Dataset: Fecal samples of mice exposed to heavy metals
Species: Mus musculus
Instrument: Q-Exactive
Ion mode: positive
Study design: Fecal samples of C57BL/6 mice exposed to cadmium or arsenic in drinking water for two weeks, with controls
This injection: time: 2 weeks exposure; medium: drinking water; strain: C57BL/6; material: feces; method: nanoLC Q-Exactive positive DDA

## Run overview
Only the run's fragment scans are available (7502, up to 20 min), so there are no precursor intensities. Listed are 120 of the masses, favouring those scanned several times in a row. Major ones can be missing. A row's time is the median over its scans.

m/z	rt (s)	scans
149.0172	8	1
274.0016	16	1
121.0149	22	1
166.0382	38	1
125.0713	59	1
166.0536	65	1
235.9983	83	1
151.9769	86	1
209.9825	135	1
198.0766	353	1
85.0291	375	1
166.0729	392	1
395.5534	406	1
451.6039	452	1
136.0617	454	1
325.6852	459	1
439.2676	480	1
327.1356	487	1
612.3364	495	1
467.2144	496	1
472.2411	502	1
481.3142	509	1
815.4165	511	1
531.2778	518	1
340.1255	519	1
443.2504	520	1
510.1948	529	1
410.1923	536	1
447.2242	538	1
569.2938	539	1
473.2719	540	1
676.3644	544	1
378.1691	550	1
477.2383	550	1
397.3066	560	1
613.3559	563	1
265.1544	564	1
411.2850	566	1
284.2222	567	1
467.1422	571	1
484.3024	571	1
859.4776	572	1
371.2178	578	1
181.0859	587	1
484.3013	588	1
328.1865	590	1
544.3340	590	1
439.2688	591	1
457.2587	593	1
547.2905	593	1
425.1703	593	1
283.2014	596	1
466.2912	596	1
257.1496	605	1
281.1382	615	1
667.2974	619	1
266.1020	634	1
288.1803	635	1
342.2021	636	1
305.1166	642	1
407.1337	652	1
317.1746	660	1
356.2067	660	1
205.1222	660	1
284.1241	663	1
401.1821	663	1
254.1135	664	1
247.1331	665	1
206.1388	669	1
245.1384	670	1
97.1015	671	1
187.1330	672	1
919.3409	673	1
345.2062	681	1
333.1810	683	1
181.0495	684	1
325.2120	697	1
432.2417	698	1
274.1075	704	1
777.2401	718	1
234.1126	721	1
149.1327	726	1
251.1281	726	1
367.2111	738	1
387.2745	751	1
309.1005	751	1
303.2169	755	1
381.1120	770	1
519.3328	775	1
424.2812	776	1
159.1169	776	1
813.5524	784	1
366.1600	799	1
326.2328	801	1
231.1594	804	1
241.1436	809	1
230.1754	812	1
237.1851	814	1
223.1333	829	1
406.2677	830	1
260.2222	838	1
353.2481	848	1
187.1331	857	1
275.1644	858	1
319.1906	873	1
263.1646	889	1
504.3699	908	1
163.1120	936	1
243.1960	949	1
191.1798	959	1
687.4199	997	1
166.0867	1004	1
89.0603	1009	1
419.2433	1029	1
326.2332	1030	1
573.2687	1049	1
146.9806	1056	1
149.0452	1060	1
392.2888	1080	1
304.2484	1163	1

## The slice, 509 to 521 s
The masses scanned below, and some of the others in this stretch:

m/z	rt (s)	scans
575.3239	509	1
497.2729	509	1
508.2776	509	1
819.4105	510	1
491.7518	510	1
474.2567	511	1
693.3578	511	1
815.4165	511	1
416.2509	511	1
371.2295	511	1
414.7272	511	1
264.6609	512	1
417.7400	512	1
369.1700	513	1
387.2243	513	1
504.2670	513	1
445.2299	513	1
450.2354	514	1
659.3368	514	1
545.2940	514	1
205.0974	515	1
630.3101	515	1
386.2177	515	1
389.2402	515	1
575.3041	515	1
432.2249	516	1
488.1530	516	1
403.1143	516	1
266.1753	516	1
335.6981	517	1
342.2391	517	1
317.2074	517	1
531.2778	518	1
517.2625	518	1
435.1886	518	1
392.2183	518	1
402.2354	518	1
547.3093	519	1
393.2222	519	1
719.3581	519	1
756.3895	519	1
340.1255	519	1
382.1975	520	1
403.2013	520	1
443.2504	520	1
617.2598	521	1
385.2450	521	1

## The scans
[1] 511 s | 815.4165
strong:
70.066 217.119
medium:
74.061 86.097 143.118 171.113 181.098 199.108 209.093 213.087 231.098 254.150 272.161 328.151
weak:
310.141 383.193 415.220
By mass alone: 86.097 C5H12N+, 74.061 C3H8NO+, 70.066 C4H8N+. Often a marker: 70.066 (proline immonium); isomers are possible.

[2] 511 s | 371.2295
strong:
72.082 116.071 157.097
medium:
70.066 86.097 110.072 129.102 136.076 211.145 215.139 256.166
C17H31N4O5+; most likely C17H30N4O5 as [M+H]+. No structure assigned. Class: Polypeptides.
Chance of each structure for C17H30N4O5 [M+H]+: CC(C)C(N)C(=O)NCC(=O)NC(C(=O)N1CCCC1C(=O)O)C(C)C (in silico): 0.16; CC(C)C(NC(=O)CN)C(=O)NC(C(=O)N1CCCC1C(=O)O)C(C)C (in silico): 0.04; not listed: 0.80
Peaks: 70.066 = C4H8N+; 72.082 = C4H10N+; 86.097 = C5H12N+; 110.072 = C5H8N3+; 116.071 = C5H10NO2+; 129.102 = C6H13N2O+; 136.076 = C8H10NO+; 157.097 = C7H13N2O2+; 211.145 = C11H19N2O2+; 215.139 = C10H19N2O3+; 256.166 = C12H22N3O3+

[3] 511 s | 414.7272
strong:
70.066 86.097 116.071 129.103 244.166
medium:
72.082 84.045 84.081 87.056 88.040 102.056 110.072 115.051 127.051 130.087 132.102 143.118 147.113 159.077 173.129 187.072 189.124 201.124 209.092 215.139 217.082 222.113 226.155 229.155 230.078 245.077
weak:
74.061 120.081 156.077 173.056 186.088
By mass alone: 159.077 C6H11N2O3+, 147.113 C6H15N2O2+, 127.051 C5H7N2O2+, 116.071 C5H10NO2+, 115.051 C4H7N2O2+, 110.072 C5H8N3+, 102.056 C4H8NO2+, 88.040 C3H6NO2+, 87.056 C3H7N2O+, 86.097 C5H12N+, 84.081 C5H10N+, 84.045 C4H6NO+, 72.082 C4H10N+, 70.066 C4H8N+. Often a marker: 86.097 (leucine or isoleucine immonium), 84.081 (lysine or pipecolate immonium), 70.066 (proline immonium); isomers are possible.

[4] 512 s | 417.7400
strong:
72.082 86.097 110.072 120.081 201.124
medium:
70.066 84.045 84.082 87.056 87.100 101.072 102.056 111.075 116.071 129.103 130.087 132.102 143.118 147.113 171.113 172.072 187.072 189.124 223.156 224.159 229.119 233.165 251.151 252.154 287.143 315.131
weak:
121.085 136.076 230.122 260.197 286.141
By mass alone: 172.072 C6H10N3O3+, 147.113 C6H15N2O2+, 120.081 C8H10N+, 116.071 C5H10NO2+, 110.072 C5H8N3+, 102.056 C4H8NO2+, 101.072 C4H9N2O+, 87.056 C3H7N2O+, 86.097 C5H12N+, 84.082 C5H10N+, 84.045 C4H6NO+, 72.082 C4H10N+, 70.066 C4H8N+. Often a marker: 120.081 (phenylalanine immonium), 110.072 (histidine immonium), 86.097 (leucine or isoleucine immonium); isomers are possible.

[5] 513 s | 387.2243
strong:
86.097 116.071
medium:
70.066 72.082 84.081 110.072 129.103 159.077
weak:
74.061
C17H31N4O6+; most likely C17H30N4O6 as [M+H]+. No structure assigned. Class: Polypeptides.
Chance of each structure for C17H30N4O6 [M+H]+: CCC(C)C(N)C(=O)NC(CO)C(=O)NC(C)C(=O)N1CCCC1C(=O)O (in silico): 0.16; not listed: 0.84
Peaks: 70.066 = C4H8N+; 72.082 = C4H10N+; 74.061 = C3H8NO+; 84.081 = C5H10N+; 86.097 = C5H12N+; 110.072 = C5H8N3+; 116.071 = C5H10NO2+; 129.103 = C6H13N2O+; 159.077 = C6H11N2O3+

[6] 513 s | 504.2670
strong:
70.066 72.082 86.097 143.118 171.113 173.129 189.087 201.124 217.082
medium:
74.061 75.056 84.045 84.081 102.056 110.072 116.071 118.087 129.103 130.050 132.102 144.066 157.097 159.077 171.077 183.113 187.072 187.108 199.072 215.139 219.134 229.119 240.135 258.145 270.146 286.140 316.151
C21H38N5O9+; most likely C21H37N5O9 as [M+H]+. No structure assigned. Class: Carboxylic acids and derivatives.
Peaks: 70.066 = C4H8N+; 72.082 = C4H10N+; 74.061 = C3H8NO+; 75.056 = C2H7N2O+; 84.045 = C4H6NO+; 84.081 = C5H10N+; 86.097 = C5H12N+; 102.056 = C4H8NO2+; 110.072 = C5H8N3+; 116.071 = C5H10NO2+; 118.087 = C5H12NO2+; 129.103 = C6H13N2O+; 130.050 = C5H8NO3+; 132.102 = C6H14NO2+; 143.118 = C7H15N2O+; 144.066 = C6H10NO3+; 157.097 = C7H13N2O2+; 159.077 = C6H11N2O3+; 171.077 = C7H11N2O3+; 171.113 = C8H15N2O2+; 173.129 = C8H17N2O2+; 183.113 = C9H15N2O2+; 187.072 = C7H11N2O4+; 187.108 = C8H15N2O3+; 189.087 = C7H13N2O4+; 199.072 = C8H11N2O4+; 201.124 = C9H17N2O3+; 215.139 = C10H19N2O3+; 217.082 = C8H13N2O5+; 219.134 = C9H19N2O4+; 229.119 = C10H17N2O4+; 240.135 = C11H18N3O3+; 258.145 = C11H20N3O4+; 270.146 = C12H20N3O4+; 286.140 = C12H20N3O5+; 316.151 = C13H22N3O6+

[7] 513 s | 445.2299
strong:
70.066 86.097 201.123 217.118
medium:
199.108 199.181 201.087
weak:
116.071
C19H33N4O8+; most likely C19H32N4O8 as [M+H]+. No structure assigned.
Peaks: 70.066 = C4H8N+; 86.097 = C5H12N+; 116.071 = C5H10NO2+; 199.108 = C9H15N2O3+; 199.181 = C11H23N2O+; 201.087 = C8H13N2O4+; 201.123 = C9H17N2O3+

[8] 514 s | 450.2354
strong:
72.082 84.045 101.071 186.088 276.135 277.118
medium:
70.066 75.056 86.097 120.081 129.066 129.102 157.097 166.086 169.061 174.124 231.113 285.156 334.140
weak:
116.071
C21H32N5O6+; most likely C21H31N5O6 as [M+H]+. No structure assigned. Class: Polypeptides.
Chance of each structure for C21H31N5O6 [M+H]+: CC(C)C(N)C(=O)NCC(=O)NC(CCC(N)=O)C(=O)NC(Cc1ccccc1)C(=O)O (in silico): 0.22; not listed: 0.78
Peaks: 70.066 = C4H8N+; 72.082 = C4H10N+; 75.056 = C2H7N2O+; 84.045 = C4H6NO+; 86.097 = C5H12N+; 101.071 = C4H9N2O+; 116.071 = C5H10NO2+; 120.081 = C8H10N+; 129.066 = C5H9N2O2+; 129.102 = C6H13N2O+; 157.097 = C7H13N2O2+; 166.086 = C9H12NO2+; 169.061 = C7H9N2O3+; 174.124 = C7H16N3O2+; 186.088 = C7H12N3O3+; 231.113 = C13H15N2O2+; 276.135 = C14H18N3O3+; 285.156 = C12H21N4O4+; 334.140 = C16H20N3O5+

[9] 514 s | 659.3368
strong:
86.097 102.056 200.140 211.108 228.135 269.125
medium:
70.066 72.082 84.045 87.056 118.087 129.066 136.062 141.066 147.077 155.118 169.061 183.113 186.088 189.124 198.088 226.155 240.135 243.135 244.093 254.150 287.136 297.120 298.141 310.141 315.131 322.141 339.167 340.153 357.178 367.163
C27H47N8O11+; most likely C27H46N8O11 as [M+H]+. No structure assigned. Class: Carboxylic acids and derivatives.
Peaks: 70.066 = C4H8N+; 72.082 = C4H10N+; 84.045 = C4H6NO+; 86.097 = C5H12N+; 87.056 = C3H7N2O+; 102.056 = C4H8NO2+; 118.087 = C5H12NO2+; 129.066 = C5H9N2O2+; 136.062 = C5H6N5+; 141.066 = C6H9N2O2+; 147.077 = C5H11N2O3+; 155.118 = C8H15N2O+; 169.061 = C7H9N2O3+; 183.113 = C9H15N2O2+; 186.088 = C7H12N3O3+; 189.124 = C8H17N2O3+; 198.088 = C8H12N3O3+; 200.140 = C9H18N3O2+; 211.108 = C10H15N2O3+; 226.155 = C11H20N3O2+; 228.135 = C10H18N3O3+; 240.135 = C11H18N3O3+; 243.135 = C11H19N2O4+; 244.093 = C9H14N3O5+; 254.150 = C12H20N3O3+; 298.141 = C13H20N3O5+

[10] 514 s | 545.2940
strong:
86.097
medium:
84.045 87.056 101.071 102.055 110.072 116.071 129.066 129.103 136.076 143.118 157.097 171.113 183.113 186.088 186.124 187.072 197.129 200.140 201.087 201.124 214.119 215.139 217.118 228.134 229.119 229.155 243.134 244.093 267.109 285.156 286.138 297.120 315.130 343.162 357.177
Composition C23H41N6O9+; not identified further. Another ion of the same compound would help confirm this.
Peaks: 84.045 = C4H6NO+; 86.097 = C5H12N+; 87.056 = C3H7N2O+; 101.071 = C4H9N2O+; 102.055 = C4H8NO2+; 110.072 = C5H8N3+; 116.071 = C5H10NO2+; 129.066 = C5H9N2O2+; 129.103 = C6H13N2O+; 136.076 = C8H10NO+; 143.118 = C7H15N2O+; 157.097 = C7H13N2O2+; 171.113 = C8H15N2O2+; 183.113 = C9H15N2O2+; 186.088 = C7H12N3O3+; 186.124 = C8H16N3O2+; 187.072 = C7H11N2O4+; 197.129 = C10H17N2O2+; 200.140 = C9H18N3O2+; 201.087 = C8H13N2O4+; 201.124 = C9H17N2O3+; 214.119 = C9H16N3O3+; 215.139 = C10H19N2O3+; 228.134 = C10H18N3O3+; 229.119 = C10H17N2O4+; 243.134 = C9H17N5O3+•; 286.138 = C7H20N5O7+; 315.130 = C12H19N4O6+; 343.162 = C14H23N4O6+; 357.177 = C15H25N4O6+

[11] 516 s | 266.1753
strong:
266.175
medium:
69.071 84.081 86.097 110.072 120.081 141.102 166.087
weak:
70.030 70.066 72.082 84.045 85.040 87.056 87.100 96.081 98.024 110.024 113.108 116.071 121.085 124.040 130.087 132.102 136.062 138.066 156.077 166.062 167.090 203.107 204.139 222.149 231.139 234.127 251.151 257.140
Tentative composition C15H24NO3+.
Peaks: 69.071 = C5H9+; 70.030 = C3H4NO+; 70.066 = C4H8N+; 72.082 = C4H10N+; 84.045 = C4H6NO+; 84.081 = C5H10N+; 86.097 = C5H12N+; 96.081 = C6H10N+; 98.024 = C4H4NO2+; 110.024 = C5H4NO2+; 116.071 = C5H10NO2+; 120.081 = C8H10N+; 124.040 = C6H6NO2+; 130.087 = C6H12NO2+; 132.102 = C6H14NO2+; 166.087 = C9H12NO2+; 203.107 = C13H15O2+; 204.139 = C13H18NO+ (C2H6O2 lost); 222.149 = C13H20NO2+ (C2H4O lost); 231.139 = C15H19O2+ (H2O + NH3 lost); 266.175 = C15H24NO3+ (precursor)

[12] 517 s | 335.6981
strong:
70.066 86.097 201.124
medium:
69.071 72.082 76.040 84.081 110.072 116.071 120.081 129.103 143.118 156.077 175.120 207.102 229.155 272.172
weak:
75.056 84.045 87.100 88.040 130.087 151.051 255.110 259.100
By mass alone: 120.081 C8H10N+, 116.071 C5H10NO2+, 110.072 C5H8N3+, 86.097 C5H12N+, 84.081 C5H10N+, 76.040 C2H6NO2+, 72.082 C4H10N+, 70.066 C4H8N+, 69.071 C5H9+. Often a marker: 86.097 (leucine or isoleucine immonium), 70.066 (proline immonium); isomers are possible.

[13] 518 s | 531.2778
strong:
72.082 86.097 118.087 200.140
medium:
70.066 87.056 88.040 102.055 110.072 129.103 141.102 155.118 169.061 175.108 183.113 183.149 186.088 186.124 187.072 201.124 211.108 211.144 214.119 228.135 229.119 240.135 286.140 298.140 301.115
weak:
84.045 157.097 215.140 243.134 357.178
C22H39N6O9+; most likely C22H38N6O9 as [M+H]+. No structure assigned. This scan alone may not settle the call.
Peaks: 70.066 = C4H8N+; 72.082 = C4H10N+; 84.045 = C4H6NO+; 86.097 = C5H12N+; 87.056 = C3H7N2O+; 88.040 = C3H6NO2+; 102.055 = C4H8NO2+; 110.072 = C5H8N3+; 118.087 = C5H12NO2+; 129.103 = C6H13N2O+; 141.102 = C7H13N2O+; 155.118 = C8H15N2O+; 157.097 = C7H13N2O2+; 169.061 = C7H9N2O3+; 175.108 = C7H15N2O3+; 183.113 = C9H15N2O2+; 183.149 = C10H19N2O+; 186.088 = C7H12N3O3+; 186.124 = C8H16N3O2+; 187.072 = C7H11N2O4+; 200.140 = C9H18N3O2+; 201.124 = C9H17N2O3+; 211.108 = C10H15N2O3+; 211.144 = C11H19N2O2+; 214.119 = C9H16N3O3+; 215.140 = C10H19N2O3+; 228.135 = C10H18N3O3+; 229.119 = C10H17N2O4+; 240.135 = C11H18N3O3+; 243.134 = C11H19N2O4+; 286.140 = C12H20N3O5+; 298.140 = C13H20N3O5+; 301.115 = C11H17N4O6+; 357.178 = C15H25N4O6+

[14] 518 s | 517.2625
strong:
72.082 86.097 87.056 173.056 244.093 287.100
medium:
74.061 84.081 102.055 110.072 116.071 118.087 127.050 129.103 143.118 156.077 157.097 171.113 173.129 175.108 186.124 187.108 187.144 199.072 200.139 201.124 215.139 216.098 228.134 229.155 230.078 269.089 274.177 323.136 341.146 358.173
C21H37N6O9+; most likely C21H36N6O9 as [M+H]+. No structure assigned.
Peaks: 72.082 = C4H10N+; 74.061 = C3H8NO+; 84.081 = C5H10N+; 86.097 = C5H12N+; 87.056 = C3H7N2O+; 102.055 = C4H8NO2+; 110.072 = C5H8N3+; 116.071 = C5H10NO2+; 118.087 = C5H12NO2+; 127.050 = C5H7N2O2+; 129.103 = C6H13N2O+; 143.118 = C7H15N2O+; 156.077 = C6H10N3O2+; 157.097 = C7H13N2O2+; 171.113 = C8H15N2O2+; 173.056 = C6H9N2O4+; 173.129 = C8H17N2O2+; 175.108 = C7H15N2O3+; 186.124 = C8H16N3O2+; 187.108 = C8H15N2O3+; 187.144 = C9H19N2O2+; 199.072 = C8H11N2O4+; 200.139 = C9H18N3O2+; 201.124 = C9H17N2O3+; 215.139 = C10H19N2O3+; 216.098 = C8H14N3O4+; 228.134 = C10H18N3O3+; 229.155 = C11H21N2O3+; 230.078 = C8H12N3O5+; 244.093 = C9H14N3O5+; 274.177 = C12H24N3O4+; 287.100 = C10H15N4O6+; 341.146 = C14H21N4O6+; 358.173 = C14H24N5O6+

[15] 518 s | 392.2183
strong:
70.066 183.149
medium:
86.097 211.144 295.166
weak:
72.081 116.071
C20H30N3O5+; most likely C20H29N3O5 as [M+H]+. No structure assigned.
Chance of each structure for C20H29N3O5 [M+H]+: Pro-Ile-Tyr, CCC(C)C(NC(=O)C1CCCN1)C(=O)NC(Cc1ccc(O)cc1)C(=O)O: 0.25; Pro-Leu-Tyr, CC(C)CC(NC(=O)C1CCCN1)C(=O)NC(Cc1ccc(O)cc1)C(=O)O: 0.06; not listed: 0.69
Peaks: 70.066 = C4H8N+; 72.081 = C4H10N+; 86.097 = C5H12N+; 116.071 = C5H10NO2+; 183.149 = C10H19N2O+; 211.144 = C11H19N2O2+; 295.166 = C15H23N2O4+ (C5H7NO lost)

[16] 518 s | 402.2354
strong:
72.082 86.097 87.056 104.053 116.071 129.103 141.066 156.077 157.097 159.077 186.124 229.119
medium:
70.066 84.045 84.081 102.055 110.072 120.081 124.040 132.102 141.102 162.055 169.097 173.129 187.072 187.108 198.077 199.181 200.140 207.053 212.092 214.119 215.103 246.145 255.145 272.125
C17H32N5O6+; most likely C17H31N5O6 as [M+H]+. No structure assigned. Class: Polypeptides. This scan alone may not settle the call.
Peaks: 70.066 = C4H8N+; 72.082 = C4H10N+; 84.045 = C4H6NO+; 84.081 = C5H10N+; 86.097 = C5H12N+; 87.056 = C3H7N2O+; 102.055 = C4H8NO2+; 110.072 = C5H8N3+; 116.071 = C5H10NO2+; 120.081 = C8H10N+; 124.040 = C6H6NO2+; 129.103 = C6H13N2O+; 132.102 = C6H14NO2+; 141.066 = C6H9N2O2+; 141.102 = C7H13N2O+; 156.077 = C6H10N3O2+; 157.097 = C7H13N2O2+; 159.077 = C6H11N2O3+; 162.055 = C9H8NO2+; 169.097 = C8H13N2O2+; 173.129 = C8H17N2O2+; 186.124 = C8H16N3O2+; 187.072 = C7H11N2O4+; 187.108 = C8H15N2O3+; 198.077 = C9H12NO4+; 199.181 = C11H23N2O+; 200.140 = C9H18N3O2+; 207.053 = C8H7N4O3+; 214.119 = C9H16N3O3+; 215.103 = C9H15N2O4+; 229.119 = C10H17N2O4+; 246.145 = C10H20N3O4+; 255.145 = C11H19N4O3+; 272.125 = C11H18N3O5+

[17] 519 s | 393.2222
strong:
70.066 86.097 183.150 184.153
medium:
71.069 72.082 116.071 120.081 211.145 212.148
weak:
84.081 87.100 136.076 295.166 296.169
Tentatively Pro-Leu-Tyr, CC(C)CC(NC(=O)C1CCCN1)C(=O)NC(Cc1ccc(O)cc1)C(=O)O or a related isomer (C20H29N3O5, [M+H]+). What was isolated is the M+1 isotope of that ion.

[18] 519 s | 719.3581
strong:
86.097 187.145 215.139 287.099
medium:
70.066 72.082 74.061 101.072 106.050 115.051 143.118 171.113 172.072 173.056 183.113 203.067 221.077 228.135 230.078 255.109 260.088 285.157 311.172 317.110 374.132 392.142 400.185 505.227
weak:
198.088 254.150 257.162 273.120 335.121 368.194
By mass alone: 173.056 C6H9N2O4+, 172.072 C6H10N3O3+, 115.051 C4H7N2O2+, 106.050 C3H8NO3+, 101.072 C4H9N2O+, 86.097 C5H12N+, 74.061 C3H8NO+, 72.082 C4H10N+, 70.066 C4H8N+. Often a marker: 86.097 (leucine or isoleucine immonium); isomers are possible.

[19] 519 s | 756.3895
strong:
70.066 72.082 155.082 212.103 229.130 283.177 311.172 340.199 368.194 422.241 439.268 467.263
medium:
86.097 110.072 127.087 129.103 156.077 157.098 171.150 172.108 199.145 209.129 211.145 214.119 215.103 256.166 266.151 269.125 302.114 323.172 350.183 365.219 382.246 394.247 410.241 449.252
By mass alone: 172.108 C7H14N3O2+, 156.077 C6H10N3O2+, 86.097 C5H12N+, 72.082 C4H10N+, 70.066 C4H8N+. Often a marker: 70.066 (proline immonium); isomers are possible.

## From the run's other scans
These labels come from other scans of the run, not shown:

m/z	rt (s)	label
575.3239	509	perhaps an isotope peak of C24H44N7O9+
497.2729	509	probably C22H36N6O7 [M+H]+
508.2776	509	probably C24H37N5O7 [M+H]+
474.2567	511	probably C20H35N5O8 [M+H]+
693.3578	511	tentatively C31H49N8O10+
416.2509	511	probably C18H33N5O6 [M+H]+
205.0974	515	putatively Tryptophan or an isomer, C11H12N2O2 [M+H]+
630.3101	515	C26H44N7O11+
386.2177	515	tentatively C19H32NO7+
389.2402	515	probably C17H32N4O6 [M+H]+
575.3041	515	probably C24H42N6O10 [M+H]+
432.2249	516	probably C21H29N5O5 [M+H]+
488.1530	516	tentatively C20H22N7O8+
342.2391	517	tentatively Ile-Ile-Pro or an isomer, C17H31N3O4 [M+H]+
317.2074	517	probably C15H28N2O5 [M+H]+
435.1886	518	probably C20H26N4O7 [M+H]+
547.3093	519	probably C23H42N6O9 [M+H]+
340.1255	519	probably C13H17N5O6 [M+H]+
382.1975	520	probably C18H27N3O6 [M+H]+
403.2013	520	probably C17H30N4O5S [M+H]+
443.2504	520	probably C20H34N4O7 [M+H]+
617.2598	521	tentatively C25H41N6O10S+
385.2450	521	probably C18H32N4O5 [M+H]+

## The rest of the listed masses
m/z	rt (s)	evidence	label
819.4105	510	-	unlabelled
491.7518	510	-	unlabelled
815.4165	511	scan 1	unlabelled
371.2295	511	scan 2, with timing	probably [M+H-H2O]+ of the molecule that gives 389.2402 (C17H32N4O6)
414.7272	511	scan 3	unlabelled
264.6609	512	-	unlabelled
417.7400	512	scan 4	unlabelled
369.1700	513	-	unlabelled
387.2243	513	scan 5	probably C17H30N4O6 [M+H]+
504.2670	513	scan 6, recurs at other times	probably C21H37N5O9 [M+H]+ (perhaps background, or a peak's tail)
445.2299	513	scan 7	probably C19H32N4O8 [M+H]+
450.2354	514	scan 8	probably C21H31N5O6 [M+H]+
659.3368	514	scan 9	probably C27H46N8O11 [M+H]+
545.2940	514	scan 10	probably C23H41N6O9+
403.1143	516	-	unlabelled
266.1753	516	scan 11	tentatively C15H24NO3+
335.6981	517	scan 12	unlabelled
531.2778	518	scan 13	probably C22H38N6O9 [M+H]+
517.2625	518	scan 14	probably C21H36N6O9 [M+H]+
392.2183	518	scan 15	probably C20H29N3O5 [M+H]+
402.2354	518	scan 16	probably C17H31N5O6 [M+H]+
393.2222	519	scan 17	perhaps an isotope peak of C20H30N3O5+
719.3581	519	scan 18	unlabelled
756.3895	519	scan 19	unlabelled

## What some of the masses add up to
- At 515 s, 2 masses probably come from one molecule, C17H32N4O6: 389.2402 [M+H]+ and 371.2295 [M+H-H2O]+.